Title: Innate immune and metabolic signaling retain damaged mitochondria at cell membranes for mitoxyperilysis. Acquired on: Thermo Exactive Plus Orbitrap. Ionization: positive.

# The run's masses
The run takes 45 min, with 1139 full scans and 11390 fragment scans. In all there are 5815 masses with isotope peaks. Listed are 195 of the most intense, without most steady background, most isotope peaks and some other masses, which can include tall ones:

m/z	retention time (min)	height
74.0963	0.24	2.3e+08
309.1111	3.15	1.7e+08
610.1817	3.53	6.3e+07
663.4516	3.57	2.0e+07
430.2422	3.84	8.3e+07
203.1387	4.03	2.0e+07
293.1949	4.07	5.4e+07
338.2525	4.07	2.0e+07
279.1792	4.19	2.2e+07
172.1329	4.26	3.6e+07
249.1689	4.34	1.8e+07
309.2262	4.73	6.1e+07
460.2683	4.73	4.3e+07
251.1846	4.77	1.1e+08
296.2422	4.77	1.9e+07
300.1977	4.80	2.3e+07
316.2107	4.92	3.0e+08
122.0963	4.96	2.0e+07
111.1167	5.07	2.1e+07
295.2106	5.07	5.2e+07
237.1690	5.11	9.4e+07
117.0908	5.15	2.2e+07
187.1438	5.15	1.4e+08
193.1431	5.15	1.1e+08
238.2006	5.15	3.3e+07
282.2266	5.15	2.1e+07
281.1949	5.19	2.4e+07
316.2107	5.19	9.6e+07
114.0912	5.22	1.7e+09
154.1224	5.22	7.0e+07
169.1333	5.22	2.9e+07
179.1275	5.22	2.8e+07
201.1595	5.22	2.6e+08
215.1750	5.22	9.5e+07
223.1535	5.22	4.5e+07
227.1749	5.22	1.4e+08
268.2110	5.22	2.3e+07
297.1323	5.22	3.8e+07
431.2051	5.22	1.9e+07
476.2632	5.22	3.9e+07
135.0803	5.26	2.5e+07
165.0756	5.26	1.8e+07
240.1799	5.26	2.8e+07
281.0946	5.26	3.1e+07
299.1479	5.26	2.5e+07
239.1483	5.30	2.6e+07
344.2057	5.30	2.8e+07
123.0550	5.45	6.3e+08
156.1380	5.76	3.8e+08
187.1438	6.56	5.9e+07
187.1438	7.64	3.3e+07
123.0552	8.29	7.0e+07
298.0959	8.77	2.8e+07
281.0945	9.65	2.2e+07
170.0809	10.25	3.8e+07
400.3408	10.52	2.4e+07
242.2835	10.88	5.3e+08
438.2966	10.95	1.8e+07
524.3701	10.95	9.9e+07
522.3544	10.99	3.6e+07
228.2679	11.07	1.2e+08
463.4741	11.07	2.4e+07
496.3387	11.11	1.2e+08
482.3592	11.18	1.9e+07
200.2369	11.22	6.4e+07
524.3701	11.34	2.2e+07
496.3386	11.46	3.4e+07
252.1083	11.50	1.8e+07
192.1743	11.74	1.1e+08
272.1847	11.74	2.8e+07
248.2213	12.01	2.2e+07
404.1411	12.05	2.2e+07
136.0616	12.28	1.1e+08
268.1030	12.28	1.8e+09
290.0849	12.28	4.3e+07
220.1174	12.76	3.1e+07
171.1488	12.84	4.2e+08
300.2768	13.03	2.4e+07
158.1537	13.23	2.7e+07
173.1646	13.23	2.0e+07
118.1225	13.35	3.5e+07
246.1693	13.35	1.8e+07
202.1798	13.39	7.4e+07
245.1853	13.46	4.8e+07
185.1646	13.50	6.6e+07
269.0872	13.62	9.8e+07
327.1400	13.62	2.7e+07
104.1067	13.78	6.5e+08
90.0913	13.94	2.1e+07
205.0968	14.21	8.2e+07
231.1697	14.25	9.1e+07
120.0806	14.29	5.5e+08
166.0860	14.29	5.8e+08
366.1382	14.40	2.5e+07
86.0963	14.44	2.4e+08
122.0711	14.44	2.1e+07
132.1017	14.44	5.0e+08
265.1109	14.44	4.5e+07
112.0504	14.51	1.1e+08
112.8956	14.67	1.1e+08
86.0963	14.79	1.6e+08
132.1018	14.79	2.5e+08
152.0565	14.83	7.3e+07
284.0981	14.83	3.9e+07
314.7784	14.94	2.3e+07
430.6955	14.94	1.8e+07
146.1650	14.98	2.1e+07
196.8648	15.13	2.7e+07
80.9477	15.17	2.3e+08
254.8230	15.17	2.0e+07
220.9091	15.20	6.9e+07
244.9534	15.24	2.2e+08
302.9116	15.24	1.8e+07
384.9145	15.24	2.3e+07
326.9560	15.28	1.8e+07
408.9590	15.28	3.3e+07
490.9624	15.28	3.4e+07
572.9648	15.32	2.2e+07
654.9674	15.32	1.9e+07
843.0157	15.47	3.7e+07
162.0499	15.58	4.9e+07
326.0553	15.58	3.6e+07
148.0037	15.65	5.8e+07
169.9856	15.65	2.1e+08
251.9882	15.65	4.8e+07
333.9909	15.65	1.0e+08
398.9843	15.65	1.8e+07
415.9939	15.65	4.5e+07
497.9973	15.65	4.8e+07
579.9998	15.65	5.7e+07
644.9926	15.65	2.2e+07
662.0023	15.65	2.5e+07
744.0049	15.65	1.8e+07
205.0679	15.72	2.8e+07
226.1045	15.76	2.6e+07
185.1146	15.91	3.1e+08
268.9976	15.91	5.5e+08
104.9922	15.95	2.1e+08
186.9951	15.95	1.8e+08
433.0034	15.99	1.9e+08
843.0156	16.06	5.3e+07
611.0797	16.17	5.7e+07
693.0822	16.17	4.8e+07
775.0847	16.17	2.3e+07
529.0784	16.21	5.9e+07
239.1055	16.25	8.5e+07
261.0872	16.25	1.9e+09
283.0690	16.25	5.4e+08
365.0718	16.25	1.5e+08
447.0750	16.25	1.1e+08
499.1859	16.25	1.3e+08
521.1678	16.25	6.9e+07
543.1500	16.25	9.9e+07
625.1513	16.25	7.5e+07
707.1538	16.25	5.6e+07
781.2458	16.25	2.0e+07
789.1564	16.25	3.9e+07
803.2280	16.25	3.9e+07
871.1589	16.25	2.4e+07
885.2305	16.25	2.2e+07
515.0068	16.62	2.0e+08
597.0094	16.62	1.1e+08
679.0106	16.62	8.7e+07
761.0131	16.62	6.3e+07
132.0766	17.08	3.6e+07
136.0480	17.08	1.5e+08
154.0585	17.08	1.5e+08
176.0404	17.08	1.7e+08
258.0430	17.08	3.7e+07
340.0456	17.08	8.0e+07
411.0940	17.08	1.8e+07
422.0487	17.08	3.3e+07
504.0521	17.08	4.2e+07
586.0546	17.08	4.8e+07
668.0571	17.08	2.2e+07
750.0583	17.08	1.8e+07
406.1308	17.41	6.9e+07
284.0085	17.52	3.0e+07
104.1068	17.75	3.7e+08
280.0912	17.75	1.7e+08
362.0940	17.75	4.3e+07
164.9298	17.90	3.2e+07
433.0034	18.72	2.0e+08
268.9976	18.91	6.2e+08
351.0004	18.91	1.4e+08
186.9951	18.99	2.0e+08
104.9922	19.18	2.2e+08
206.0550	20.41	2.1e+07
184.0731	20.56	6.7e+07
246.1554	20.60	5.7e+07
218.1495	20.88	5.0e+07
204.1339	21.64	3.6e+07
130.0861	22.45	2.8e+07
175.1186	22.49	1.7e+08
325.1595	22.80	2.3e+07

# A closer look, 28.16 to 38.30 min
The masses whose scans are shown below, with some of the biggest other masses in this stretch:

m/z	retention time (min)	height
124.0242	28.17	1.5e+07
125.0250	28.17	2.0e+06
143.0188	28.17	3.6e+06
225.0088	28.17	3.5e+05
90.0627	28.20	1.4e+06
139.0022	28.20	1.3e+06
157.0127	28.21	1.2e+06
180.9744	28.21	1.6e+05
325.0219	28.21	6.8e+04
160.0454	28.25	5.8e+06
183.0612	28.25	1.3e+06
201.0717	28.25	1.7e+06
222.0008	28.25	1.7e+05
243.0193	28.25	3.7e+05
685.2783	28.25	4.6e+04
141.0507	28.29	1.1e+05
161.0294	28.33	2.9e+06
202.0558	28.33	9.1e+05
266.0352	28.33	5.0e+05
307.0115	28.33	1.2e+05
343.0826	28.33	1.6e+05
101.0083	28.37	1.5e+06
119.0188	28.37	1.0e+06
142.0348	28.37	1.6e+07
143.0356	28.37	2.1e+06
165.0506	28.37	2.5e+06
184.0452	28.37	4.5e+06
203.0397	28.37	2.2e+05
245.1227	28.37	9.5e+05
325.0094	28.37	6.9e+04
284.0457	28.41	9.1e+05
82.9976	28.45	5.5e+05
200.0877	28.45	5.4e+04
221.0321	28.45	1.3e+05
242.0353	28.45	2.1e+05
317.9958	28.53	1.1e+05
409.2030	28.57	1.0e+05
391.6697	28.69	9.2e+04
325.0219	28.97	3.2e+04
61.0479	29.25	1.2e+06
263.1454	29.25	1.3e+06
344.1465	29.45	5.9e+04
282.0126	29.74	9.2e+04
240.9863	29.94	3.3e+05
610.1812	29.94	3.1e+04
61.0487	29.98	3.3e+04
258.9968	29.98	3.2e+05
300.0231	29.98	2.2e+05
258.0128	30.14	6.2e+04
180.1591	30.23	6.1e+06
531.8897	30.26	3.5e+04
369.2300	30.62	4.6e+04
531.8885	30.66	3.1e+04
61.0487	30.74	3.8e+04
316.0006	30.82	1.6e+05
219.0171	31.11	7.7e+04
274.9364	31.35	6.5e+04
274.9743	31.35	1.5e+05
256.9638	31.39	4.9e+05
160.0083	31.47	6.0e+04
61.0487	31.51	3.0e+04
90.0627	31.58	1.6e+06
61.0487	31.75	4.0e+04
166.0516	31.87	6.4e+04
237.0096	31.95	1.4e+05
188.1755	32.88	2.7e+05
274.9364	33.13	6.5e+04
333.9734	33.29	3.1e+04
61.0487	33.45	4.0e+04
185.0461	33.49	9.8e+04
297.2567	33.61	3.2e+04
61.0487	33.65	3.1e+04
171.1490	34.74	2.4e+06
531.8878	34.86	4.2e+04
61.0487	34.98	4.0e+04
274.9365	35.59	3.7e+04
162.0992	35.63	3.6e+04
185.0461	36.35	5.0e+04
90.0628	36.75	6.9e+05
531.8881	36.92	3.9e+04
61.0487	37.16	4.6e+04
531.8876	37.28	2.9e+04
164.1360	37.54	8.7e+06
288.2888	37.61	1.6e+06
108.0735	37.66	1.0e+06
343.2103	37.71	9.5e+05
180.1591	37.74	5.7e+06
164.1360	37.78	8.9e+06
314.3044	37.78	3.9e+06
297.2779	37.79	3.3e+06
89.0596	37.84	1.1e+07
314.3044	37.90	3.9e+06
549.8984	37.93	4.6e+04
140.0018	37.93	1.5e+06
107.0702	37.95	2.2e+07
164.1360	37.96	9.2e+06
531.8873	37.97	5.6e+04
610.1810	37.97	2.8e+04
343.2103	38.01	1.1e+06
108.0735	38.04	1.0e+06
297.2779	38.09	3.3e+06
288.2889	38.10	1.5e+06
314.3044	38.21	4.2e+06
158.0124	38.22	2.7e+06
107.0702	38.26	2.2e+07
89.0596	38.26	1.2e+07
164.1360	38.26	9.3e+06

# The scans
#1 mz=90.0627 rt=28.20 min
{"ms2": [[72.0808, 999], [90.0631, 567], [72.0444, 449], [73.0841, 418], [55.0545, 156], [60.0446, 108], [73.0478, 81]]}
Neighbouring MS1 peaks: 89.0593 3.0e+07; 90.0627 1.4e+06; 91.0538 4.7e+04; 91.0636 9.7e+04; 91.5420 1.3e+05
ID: No formula scored well. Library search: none.

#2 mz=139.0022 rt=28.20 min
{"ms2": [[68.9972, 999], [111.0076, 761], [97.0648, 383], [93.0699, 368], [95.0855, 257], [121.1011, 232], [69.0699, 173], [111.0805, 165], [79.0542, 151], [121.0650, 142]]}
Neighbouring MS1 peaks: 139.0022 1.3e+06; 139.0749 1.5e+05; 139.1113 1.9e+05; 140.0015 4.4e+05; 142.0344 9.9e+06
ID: Ion formula C6H3O4+; adduct and structure open. This ion alone may not settle the call.

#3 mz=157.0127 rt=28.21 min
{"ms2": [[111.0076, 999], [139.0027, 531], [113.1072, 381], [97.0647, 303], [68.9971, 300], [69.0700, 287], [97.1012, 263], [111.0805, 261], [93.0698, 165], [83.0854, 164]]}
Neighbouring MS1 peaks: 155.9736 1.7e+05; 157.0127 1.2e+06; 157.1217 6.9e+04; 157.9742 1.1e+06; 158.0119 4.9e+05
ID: Likely formula C6H4O5 ([M+H]+, ion C6H5O5+). Much of the strong signal is not assigned to this ion.

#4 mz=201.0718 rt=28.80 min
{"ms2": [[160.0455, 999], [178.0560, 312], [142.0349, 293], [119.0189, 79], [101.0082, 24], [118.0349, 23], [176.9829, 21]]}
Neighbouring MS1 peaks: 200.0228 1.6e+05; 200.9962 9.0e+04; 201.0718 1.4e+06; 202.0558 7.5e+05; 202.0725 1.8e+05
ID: Probably not a sample metabolite as such: magnesium adduct ion, MgC6H13N2O4+.

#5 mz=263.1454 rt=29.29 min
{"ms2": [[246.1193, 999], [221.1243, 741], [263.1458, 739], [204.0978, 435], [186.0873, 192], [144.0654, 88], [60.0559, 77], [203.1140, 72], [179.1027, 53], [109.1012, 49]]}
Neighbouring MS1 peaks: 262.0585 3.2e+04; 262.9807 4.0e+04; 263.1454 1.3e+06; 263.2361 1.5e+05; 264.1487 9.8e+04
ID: Tentatively Streptidine, NC(N)=NC1C(O)C(O)C(O)C(N=C(N)N)C1O (C8H18N6O4, [M+H]+).
Fragment ions: 179.1027: C6H15N2O4+ (loss of C2H4N4); 186.0873: C7H12N3O3+ (loss of CH7N3O); 203.1140: C7H15N4O3+ (loss of CH4N2O); 204.0978: C7H14N3O4+ (loss of CH5N3); 221.1243: C7H17N4O4+ (loss of CH2N2); 246.1193: C8H16N5O4+ (loss of NH3); 263.1458: C8H19N6O4+ (precursor)
Ranked candidates for C8H18N6O4 [M+H]+: Streptidine, NC(N)=NC1C(O)C(O)C(O)C(N=C(N)N)C1O, p=0.54; NN=CNC1C(O)C(O)C(O)C(N=C(N)N)C1O, p=0.05; other, p=0.41

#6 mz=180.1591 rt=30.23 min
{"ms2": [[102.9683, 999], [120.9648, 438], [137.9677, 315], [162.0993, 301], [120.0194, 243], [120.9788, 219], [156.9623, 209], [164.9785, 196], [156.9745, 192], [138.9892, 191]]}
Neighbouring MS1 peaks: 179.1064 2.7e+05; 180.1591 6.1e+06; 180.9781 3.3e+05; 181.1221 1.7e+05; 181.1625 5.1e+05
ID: Likely inorganic or metal-containing ion.

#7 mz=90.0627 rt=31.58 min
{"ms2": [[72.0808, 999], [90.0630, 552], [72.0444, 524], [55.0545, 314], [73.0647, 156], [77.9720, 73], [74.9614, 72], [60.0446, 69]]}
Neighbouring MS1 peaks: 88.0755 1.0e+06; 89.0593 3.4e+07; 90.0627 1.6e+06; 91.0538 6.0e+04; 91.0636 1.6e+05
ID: No formula scored well. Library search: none.

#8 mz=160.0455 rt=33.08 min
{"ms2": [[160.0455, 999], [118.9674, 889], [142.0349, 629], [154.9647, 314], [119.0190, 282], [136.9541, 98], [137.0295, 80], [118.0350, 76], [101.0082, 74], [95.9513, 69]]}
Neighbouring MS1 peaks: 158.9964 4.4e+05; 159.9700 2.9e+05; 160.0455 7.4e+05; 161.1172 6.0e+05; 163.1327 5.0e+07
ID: Probably not a sample metabolite as such: magnesium adduct ion, MgC4H10NO4+.

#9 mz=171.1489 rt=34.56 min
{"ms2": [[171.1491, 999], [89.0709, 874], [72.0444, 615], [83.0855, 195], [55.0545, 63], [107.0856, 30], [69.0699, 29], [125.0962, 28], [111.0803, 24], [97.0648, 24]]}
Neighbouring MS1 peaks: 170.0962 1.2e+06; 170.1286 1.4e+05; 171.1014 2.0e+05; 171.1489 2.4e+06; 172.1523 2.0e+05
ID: Tentatively 3-Cyclohexyl-1,1-dimethylurea, CN(C)C(=O)NC1CCCCC1 or a related isomer (C9H18N2O, [M+H]+).
Fragment ions: 55.0545: C4H7+; 72.0444: C3H6NO+ (loss of C6H13N); 83.0855: C6H11+ (loss of C3H8N2O); 89.0709: C3H9N2O+ (loss of C6H10); 171.1491: C9H19N2O+ (precursor)
Ranked candidates for C9H18N2O [M+H]+: 3-Cyclohexyl-1,1-dimethylurea, CN(C)C(=O)NC1CCCCC1, p=0.33; other, p=0.67

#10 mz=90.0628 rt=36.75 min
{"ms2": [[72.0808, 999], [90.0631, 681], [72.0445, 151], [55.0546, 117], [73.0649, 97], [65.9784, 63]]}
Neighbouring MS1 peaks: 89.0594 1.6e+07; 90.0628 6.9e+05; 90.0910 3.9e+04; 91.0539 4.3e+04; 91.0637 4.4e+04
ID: No formula scored well. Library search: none.

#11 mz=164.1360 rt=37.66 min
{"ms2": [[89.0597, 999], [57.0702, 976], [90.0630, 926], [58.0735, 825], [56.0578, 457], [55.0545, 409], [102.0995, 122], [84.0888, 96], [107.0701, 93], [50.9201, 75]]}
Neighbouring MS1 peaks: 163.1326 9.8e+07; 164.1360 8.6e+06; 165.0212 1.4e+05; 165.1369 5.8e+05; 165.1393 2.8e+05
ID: No formula scored well. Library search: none.

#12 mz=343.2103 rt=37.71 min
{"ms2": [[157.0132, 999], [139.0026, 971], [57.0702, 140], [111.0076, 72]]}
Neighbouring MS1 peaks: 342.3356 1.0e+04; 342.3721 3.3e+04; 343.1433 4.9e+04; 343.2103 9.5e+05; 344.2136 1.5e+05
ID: Tentatively tributyl (Z)-prop-1-ene-1,2,3-tricarboxylate, CCCCOC(=O)C=C(CC(=O)OCCCC)C(=O)OCCCC or a related isomer (C18H30O6, [M+H]+). Likely class: Carboxylic acids and derivatives.
Fragment ions: 57.0702: C4H9+; 111.0076: C5H3O3+; 157.0132: C6H5O5+

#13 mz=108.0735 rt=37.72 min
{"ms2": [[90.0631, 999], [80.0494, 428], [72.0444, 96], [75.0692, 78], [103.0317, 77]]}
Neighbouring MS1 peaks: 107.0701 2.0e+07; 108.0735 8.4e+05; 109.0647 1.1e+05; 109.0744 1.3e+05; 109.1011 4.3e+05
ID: Tentative composition C4H11O3+. What was isolated is the M+1 isotope of that ion.

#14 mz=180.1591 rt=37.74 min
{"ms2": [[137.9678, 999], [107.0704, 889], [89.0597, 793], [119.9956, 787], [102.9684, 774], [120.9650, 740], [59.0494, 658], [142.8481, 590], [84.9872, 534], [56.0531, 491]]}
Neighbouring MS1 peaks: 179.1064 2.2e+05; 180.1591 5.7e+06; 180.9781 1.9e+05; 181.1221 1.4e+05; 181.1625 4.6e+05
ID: Likely inorganic or metal-containing ion. This scan alone may not settle the call.

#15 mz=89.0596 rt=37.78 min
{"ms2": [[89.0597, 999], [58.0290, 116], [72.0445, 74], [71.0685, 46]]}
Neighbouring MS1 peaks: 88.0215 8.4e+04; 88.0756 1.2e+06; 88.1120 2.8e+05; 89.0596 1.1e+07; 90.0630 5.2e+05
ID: Tentative composition C4H9O2+. This ion alone may not settle the call.

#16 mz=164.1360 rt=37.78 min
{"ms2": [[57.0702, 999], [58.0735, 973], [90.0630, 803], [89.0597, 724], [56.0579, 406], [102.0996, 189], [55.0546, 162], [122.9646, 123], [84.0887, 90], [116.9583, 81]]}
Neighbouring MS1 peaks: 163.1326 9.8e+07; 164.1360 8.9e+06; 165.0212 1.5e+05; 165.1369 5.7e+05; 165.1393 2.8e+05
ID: No formula scored well. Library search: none.

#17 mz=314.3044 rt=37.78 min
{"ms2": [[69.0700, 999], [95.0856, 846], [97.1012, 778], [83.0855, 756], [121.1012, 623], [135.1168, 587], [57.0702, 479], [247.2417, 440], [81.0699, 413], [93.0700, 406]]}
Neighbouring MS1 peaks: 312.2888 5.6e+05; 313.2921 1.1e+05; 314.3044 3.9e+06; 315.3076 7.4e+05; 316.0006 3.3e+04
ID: Likely formula C19H36O2 ([M+NH4]+, ion C19H40NO2+). Likely class: Fatty Acyls.
Fragment ions: 57.0702: C4H9+; 69.0700: C5H9+; 81.0699: C6H9+; 83.0855: C6H11+; 93.0700: C7H9+; 95.0856: C7H11+; 97.1012: C7H13+; 121.1012: C9H13+; 135.1168: C10H15+; 247.2417: C18H31+

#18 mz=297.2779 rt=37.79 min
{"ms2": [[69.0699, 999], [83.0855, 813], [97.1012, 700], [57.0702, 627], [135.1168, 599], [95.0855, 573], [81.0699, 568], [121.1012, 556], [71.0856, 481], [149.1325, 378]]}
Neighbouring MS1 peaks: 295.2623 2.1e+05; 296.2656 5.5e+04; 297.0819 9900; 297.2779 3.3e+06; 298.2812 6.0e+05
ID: Tentatively the lipid FA 18:1 methyl ester (C19H36O2, [M+H]+).
Fragment ions: 57.0702: C4H9+; 69.0699: C5H9+; 71.0856: C5H11+; 81.0699: C6H9+; 83.0855: C6H11+; 95.0855: C7H11+; 97.1012: C7H13+; 121.1012: C9H13+; 135.1168: C10H15+; 149.1325: C11H17+

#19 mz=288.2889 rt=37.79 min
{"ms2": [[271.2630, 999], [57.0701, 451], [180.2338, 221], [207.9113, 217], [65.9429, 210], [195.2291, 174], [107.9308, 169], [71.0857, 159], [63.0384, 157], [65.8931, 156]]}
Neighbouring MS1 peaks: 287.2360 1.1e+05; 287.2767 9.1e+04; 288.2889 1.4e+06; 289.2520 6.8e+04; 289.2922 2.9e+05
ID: Likely formula C17H34O2 ([M+NH4]+, ion C17H38NO2+). Likely class: Fatty Acyls.
Fragment ions: 57.0701: C4H9+; 71.0857: C5H11+; 271.2630: C17H35O2+ (loss of NH3)
Ranked candidates for C17H34O2 [M+NH4]+: FA 17:0, CCCCCCCCCCCCCCCCC(=O)O, p=0.47; 2,7-dimethylpentadecanoic acid, CCCCCCCCC(C)CCCCC(C)C(=O)O, p=0.03; other, p=0.50

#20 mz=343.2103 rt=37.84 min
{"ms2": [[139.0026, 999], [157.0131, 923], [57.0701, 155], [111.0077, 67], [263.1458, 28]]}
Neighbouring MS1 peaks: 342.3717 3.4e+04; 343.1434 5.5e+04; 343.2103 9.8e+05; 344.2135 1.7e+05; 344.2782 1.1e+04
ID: Tentatively tributyl (Z)-prop-1-ene-1,2,3-tricarboxylate, CCCCOC(=O)C=C(CC(=O)OCCCC)C(=O)OCCCC or a related isomer (C18H30O6, [M+H]+). Likely class: Carboxylic acids and derivatives.
Fragment ions: 57.0701: C4H9+; 111.0077: C5H3O3+; 157.0131: C6H5O5+

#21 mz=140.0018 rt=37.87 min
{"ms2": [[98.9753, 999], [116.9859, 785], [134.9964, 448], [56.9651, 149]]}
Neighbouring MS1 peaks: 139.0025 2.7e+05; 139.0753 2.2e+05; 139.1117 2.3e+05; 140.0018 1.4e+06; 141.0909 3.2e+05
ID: Likely inorganic or metal-containing ion.

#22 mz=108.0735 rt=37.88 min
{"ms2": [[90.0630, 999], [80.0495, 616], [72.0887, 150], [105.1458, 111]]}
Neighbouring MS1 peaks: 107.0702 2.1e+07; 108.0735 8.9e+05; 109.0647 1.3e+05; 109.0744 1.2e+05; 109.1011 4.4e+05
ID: Tentative composition C4H11O3+. What was isolated is the M+1 isotope of that ion.

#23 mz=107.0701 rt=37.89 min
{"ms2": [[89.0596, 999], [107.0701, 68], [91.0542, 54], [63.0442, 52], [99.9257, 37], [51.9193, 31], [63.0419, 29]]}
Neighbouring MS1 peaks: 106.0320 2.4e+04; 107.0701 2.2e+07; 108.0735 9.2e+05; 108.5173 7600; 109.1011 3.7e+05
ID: [M+H]+ of C4H10O3, probably Diethylene glycol, OCCOCCO.
Fragment ions: 63.0442: C2H7O2+ (loss of C2H4O); 89.0596: C4H9O2+ (loss of H2O); 107.0701: C4H11O3+ (precursor)
Ranked candidates for C4H10O3 [M+H]+: Diethylene glycol, OCCOCCO, p=0.70; other, p=0.30

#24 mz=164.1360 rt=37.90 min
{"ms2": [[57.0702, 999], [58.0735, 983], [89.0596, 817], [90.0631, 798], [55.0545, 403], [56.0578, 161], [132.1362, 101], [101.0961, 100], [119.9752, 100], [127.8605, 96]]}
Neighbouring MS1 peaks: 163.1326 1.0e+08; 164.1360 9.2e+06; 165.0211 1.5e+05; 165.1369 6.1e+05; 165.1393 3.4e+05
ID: No formula scored well. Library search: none.

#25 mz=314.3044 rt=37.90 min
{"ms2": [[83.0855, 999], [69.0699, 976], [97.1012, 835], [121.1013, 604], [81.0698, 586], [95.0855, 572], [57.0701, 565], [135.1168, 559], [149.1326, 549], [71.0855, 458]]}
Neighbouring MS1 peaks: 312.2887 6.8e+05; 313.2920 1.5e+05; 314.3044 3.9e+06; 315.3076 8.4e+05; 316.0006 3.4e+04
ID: Likely formula C19H36O2 ([M+NH4]+, ion C19H40NO2+). Likely class: Fatty Acyls.
Fragment ions: 57.0701: C4H9+; 69.0699: C5H9+; 71.0855: C5H11+; 81.0698: C6H9+; 83.0855: C6H11+; 95.0855: C7H11+; 97.1012: C7H13+; 121.1013: C9H13+; 135.1168: C10H15+; 149.1326: C11H17+

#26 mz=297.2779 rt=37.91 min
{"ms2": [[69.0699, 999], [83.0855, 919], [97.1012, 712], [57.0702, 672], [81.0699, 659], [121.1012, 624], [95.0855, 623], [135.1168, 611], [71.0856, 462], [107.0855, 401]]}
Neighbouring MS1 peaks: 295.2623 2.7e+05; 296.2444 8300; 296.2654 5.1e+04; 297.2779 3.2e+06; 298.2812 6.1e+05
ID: Tentatively the lipid FA 18:1 methyl ester (C19H36O2, [M+H]+).
Fragment ions: 57.0702: C4H9+; 69.0699: C5H9+; 71.0856: C5H11+; 81.0699: C6H9+; 83.0855: C6H11+; 95.0855: C7H11+; 97.1012: C7H13+; 107.0855: C8H11+; 121.1012: C9H13+; 135.1168: C10H15+

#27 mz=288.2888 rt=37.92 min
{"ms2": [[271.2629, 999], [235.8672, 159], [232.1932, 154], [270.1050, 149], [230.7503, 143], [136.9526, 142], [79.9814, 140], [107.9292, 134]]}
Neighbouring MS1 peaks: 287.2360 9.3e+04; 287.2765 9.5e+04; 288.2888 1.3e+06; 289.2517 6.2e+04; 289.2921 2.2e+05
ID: Ion formula C17H38NO2+; adduct and structure open.

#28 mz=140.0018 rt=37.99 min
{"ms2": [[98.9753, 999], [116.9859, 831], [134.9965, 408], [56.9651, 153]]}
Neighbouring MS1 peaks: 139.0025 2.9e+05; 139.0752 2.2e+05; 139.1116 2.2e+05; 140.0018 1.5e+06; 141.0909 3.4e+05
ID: Likely inorganic or metal-containing ion.

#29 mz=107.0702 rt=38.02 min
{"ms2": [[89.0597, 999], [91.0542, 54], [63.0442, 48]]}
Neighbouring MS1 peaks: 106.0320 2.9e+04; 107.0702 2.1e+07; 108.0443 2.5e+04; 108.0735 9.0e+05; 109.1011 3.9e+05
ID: [M+H]+ of C4H10O3, probably Diethylene glycol, OCCOCCO. Likely class: Organooxygen compounds.
Fragment ions: 63.0442: C2H7O2+ (loss of C2H4O); 89.0597: C4H9O2+ (loss of H2O)
Ranked candidates for C4H10O3 [M+H]+: Diethylene glycol, OCCOCCO, p=0.71; other, p=0.29

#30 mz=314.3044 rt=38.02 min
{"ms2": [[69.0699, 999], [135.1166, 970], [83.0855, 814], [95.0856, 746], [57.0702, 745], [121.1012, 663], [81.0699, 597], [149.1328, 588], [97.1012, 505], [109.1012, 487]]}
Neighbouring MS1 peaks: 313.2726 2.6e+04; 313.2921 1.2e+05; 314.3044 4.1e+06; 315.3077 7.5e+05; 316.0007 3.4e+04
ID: Likely formula C19H36O2 ([M+NH4]+, ion C19H40NO2+). Likely class: Fatty Acyls.
Fragment ions: 57.0702: C4H9+; 69.0699: C5H9+; 81.0699: C6H9+; 83.0855: C6H11+; 95.0856: C7H11+; 97.1012: C7H13+; 109.1012: C8H13+; 121.1012: C9H13+; 135.1166: C10H15+; 149.1328: C11H17+

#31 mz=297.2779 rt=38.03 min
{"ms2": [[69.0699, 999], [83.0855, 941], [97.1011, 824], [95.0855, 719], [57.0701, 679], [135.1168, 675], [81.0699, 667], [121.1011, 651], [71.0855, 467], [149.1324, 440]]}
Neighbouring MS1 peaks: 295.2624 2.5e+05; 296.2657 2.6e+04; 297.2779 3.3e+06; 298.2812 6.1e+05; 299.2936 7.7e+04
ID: Tentatively the lipid FA 18:1 methyl ester (C19H36O2, [M+H]+).
Fragment ions: 57.0701: C4H9+; 69.0699: C5H9+; 71.0855: C5H11+; 81.0699: C6H9+; 83.0855: C6H11+; 95.0855: C7H11+; 97.1011: C7H13+; 121.1011: C9H13+; 135.1168: C10H15+; 149.1324: C11H17+

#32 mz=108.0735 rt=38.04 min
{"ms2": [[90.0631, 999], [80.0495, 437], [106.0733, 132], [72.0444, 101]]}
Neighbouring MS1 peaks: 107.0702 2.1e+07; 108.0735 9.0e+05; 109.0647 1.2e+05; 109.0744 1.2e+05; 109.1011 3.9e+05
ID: Tentative composition C4H11O3+. What was isolated is the M+1 isotope of that ion.

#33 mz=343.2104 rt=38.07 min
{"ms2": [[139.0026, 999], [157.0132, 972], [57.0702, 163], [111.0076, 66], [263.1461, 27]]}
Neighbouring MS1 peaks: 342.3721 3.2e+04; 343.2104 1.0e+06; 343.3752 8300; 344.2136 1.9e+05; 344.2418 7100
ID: Tentatively tributyl (Z)-prop-1-ene-1,2,3-tricarboxylate, CCCCOC(=O)C=C(CC(=O)OCCCC)C(=O)OCCCC or a related isomer (C18H30O6, [M+H]+). Likely class: Carboxylic acids and derivatives.
Fragment ions: 57.0702: C4H9+; 111.0076: C5H3O3+; 157.0132: C6H5O5+

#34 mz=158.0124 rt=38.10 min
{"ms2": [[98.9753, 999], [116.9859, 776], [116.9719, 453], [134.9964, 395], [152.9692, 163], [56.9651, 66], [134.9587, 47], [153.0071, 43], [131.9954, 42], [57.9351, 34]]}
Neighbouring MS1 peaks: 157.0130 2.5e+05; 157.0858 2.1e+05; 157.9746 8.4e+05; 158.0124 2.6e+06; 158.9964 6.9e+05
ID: Likely inorganic or metal-containing ion.

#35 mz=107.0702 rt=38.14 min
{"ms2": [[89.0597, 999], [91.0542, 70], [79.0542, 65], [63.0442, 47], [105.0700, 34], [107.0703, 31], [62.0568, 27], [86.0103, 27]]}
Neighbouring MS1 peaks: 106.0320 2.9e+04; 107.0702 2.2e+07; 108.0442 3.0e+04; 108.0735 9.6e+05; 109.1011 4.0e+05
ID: [M+H]+ of C4H10O3, probably Diethylene glycol, OCCOCCO. Likely class: Organooxygen compounds.
Fragment ions: 63.0442: C2H7O2+ (loss of C2H4O); 89.0597: C4H9O2+ (loss of H2O); 107.0703: C4H11O3+ (precursor)
Ranked candidates for C4H10O3 [M+H]+: Diethylene glycol, OCCOCCO, p=0.71; other, p=0.29

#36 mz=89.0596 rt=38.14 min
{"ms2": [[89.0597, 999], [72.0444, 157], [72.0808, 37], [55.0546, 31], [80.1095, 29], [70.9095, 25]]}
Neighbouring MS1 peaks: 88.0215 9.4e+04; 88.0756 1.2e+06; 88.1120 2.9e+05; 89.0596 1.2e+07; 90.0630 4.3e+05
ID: Tentative composition C4H9O2+.

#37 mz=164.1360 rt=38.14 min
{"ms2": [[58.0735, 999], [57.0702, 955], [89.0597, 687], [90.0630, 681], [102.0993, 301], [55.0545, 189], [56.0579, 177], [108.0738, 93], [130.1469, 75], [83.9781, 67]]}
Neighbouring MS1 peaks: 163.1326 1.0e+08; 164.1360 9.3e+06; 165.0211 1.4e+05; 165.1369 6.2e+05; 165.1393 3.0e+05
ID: No formula scored well. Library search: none.

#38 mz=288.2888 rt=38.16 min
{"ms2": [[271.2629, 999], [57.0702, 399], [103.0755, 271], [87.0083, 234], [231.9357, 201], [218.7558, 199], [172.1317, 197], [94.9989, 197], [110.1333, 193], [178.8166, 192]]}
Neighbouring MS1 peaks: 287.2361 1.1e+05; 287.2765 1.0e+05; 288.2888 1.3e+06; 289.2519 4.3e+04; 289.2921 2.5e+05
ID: Ion formula C17H38NO2+; adduct and structure open.

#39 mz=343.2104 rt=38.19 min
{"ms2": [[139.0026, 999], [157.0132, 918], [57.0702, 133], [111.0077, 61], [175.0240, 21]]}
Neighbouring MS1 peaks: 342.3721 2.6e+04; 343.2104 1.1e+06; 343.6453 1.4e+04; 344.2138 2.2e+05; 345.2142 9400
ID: Tentatively tributyl (Z)-prop-1-ene-1,2,3-tricarboxylate, CCCCOC(=O)C=C(CC(=O)OCCCC)C(=O)OCCCC or a related isomer (C18H30O6, [M+H]+). Likely class: Carboxylic acids and derivatives.
Fragment ions: 57.0702: C4H9+; 111.0077: C5H3O3+; 157.0132: C6H5O5+

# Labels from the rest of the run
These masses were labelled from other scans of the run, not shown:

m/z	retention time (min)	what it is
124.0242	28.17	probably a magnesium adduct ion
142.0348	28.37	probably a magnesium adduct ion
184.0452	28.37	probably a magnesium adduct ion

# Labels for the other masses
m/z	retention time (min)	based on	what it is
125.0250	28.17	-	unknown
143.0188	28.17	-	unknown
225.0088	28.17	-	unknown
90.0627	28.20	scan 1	unknown
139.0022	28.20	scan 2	probably C6H3O4+
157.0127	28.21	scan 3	probably C6H4O5 [M+H]+ (the spectrum may be mixed)
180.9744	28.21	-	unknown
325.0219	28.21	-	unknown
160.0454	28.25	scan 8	probably a magnesium adduct ion
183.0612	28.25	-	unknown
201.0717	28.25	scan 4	probably a magnesium adduct ion
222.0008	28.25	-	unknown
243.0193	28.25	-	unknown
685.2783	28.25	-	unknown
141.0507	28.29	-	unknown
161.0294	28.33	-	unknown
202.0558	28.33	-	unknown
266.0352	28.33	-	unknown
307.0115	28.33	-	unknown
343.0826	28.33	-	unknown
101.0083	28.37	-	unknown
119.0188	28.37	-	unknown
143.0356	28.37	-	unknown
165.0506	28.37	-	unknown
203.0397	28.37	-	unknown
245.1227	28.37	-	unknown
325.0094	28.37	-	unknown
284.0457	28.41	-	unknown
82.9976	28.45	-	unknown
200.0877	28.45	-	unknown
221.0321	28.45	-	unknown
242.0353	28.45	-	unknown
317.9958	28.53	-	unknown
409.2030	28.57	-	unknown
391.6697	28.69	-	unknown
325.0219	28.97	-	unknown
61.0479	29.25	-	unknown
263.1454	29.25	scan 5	tentatively Streptidine, C8H18N6O4 [M+H]+
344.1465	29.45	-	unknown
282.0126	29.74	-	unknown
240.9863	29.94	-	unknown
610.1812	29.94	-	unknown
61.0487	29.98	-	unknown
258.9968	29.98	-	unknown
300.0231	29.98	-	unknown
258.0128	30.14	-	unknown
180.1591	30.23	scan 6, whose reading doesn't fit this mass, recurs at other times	unknown (perhaps background, or a peak's tail)
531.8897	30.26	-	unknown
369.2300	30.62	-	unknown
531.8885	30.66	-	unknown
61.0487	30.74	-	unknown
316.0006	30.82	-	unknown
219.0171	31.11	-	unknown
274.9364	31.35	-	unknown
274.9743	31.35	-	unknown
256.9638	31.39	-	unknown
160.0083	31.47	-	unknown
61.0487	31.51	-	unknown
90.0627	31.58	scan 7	unknown
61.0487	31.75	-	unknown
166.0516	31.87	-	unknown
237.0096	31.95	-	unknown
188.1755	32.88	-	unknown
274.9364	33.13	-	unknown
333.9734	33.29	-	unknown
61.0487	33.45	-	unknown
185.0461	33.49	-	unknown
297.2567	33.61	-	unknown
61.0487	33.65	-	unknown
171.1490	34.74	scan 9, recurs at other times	tentatively 3-Cyclohexyl-1,1-dimethylurea or an isomer, C9H18N2O [M+H]+ (perhaps background, or a peak's tail)
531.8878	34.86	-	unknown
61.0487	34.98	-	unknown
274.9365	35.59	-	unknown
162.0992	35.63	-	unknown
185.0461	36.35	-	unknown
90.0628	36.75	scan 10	unknown
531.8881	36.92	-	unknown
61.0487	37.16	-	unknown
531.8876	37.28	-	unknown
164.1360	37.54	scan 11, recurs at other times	unknown (perhaps background, or a peak's tail)
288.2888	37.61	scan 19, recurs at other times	probably C17H34O2 [M+NH4]+ (perhaps background, or a peak's tail)
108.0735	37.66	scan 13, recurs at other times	perhaps an isotope peak of C4H11O3+ (perhaps background, or a peak's tail)
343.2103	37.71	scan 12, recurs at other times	tentatively tributyl (Z)-prop-1-ene-1,2,3-tricarboxylate or an isomer, C18H30O6 [M+H]+, usually a lab contaminant (perhaps background, or a peak's tail)
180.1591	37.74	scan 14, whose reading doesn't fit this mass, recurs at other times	unknown (perhaps background, or a peak's tail)
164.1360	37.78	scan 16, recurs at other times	unknown (perhaps background, or a peak's tail)
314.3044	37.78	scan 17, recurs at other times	probably C19H36O2 [M+NH4]+ (perhaps background, or a peak's tail)
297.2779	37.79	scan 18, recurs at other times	tentatively FA 18:1 methyl ester, C19H36O2 [M+H]+ (perhaps background, or a peak's tail)
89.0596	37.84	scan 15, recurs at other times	tentatively C4H9O2+ (perhaps background, or a peak's tail)
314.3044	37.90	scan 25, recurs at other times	probably C19H36O2 [M+NH4]+ (perhaps background, or a peak's tail)
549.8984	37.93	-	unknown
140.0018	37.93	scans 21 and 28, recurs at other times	probably an inorganic or metal-containing ion (perhaps background, or a peak's tail)
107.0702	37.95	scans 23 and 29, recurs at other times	likely Diethylene glycol, C4H10O3 [M+H]+, usually a lab contaminant (perhaps background, or a peak's tail)
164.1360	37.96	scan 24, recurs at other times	unknown (perhaps background, or a peak's tail)
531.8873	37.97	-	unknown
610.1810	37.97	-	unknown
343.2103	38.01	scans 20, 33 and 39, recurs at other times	tentatively tributyl (Z)-prop-1-ene-1,2,3-tricarboxylate or an isomer, C18H30O6 [M+H]+, usually a lab contaminant (perhaps background, or a peak's tail)
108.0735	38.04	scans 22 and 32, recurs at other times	perhaps an isotope peak of C4H11O3+ (perhaps background, or a peak's tail)
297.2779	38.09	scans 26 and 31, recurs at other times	tentatively FA 18:1 methyl ester, C19H36O2 [M+H]+ (perhaps background, or a peak's tail)
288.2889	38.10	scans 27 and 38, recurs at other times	probably C17H38NO2+ (perhaps background, or a peak's tail)
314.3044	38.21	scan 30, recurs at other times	probably C19H36O2 [M+NH4]+ (perhaps background, or a peak's tail)
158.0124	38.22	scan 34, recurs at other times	probably an inorganic or metal-containing ion (perhaps background, or a peak's tail)
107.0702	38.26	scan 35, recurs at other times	likely Diethylene glycol, C4H10O3 [M+H]+, usually a lab contaminant (perhaps background, or a peak's tail)
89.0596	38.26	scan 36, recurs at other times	tentatively C4H9O2+ (perhaps background, or a peak's tail)
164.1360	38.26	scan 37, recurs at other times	unknown (perhaps background, or a peak's tail)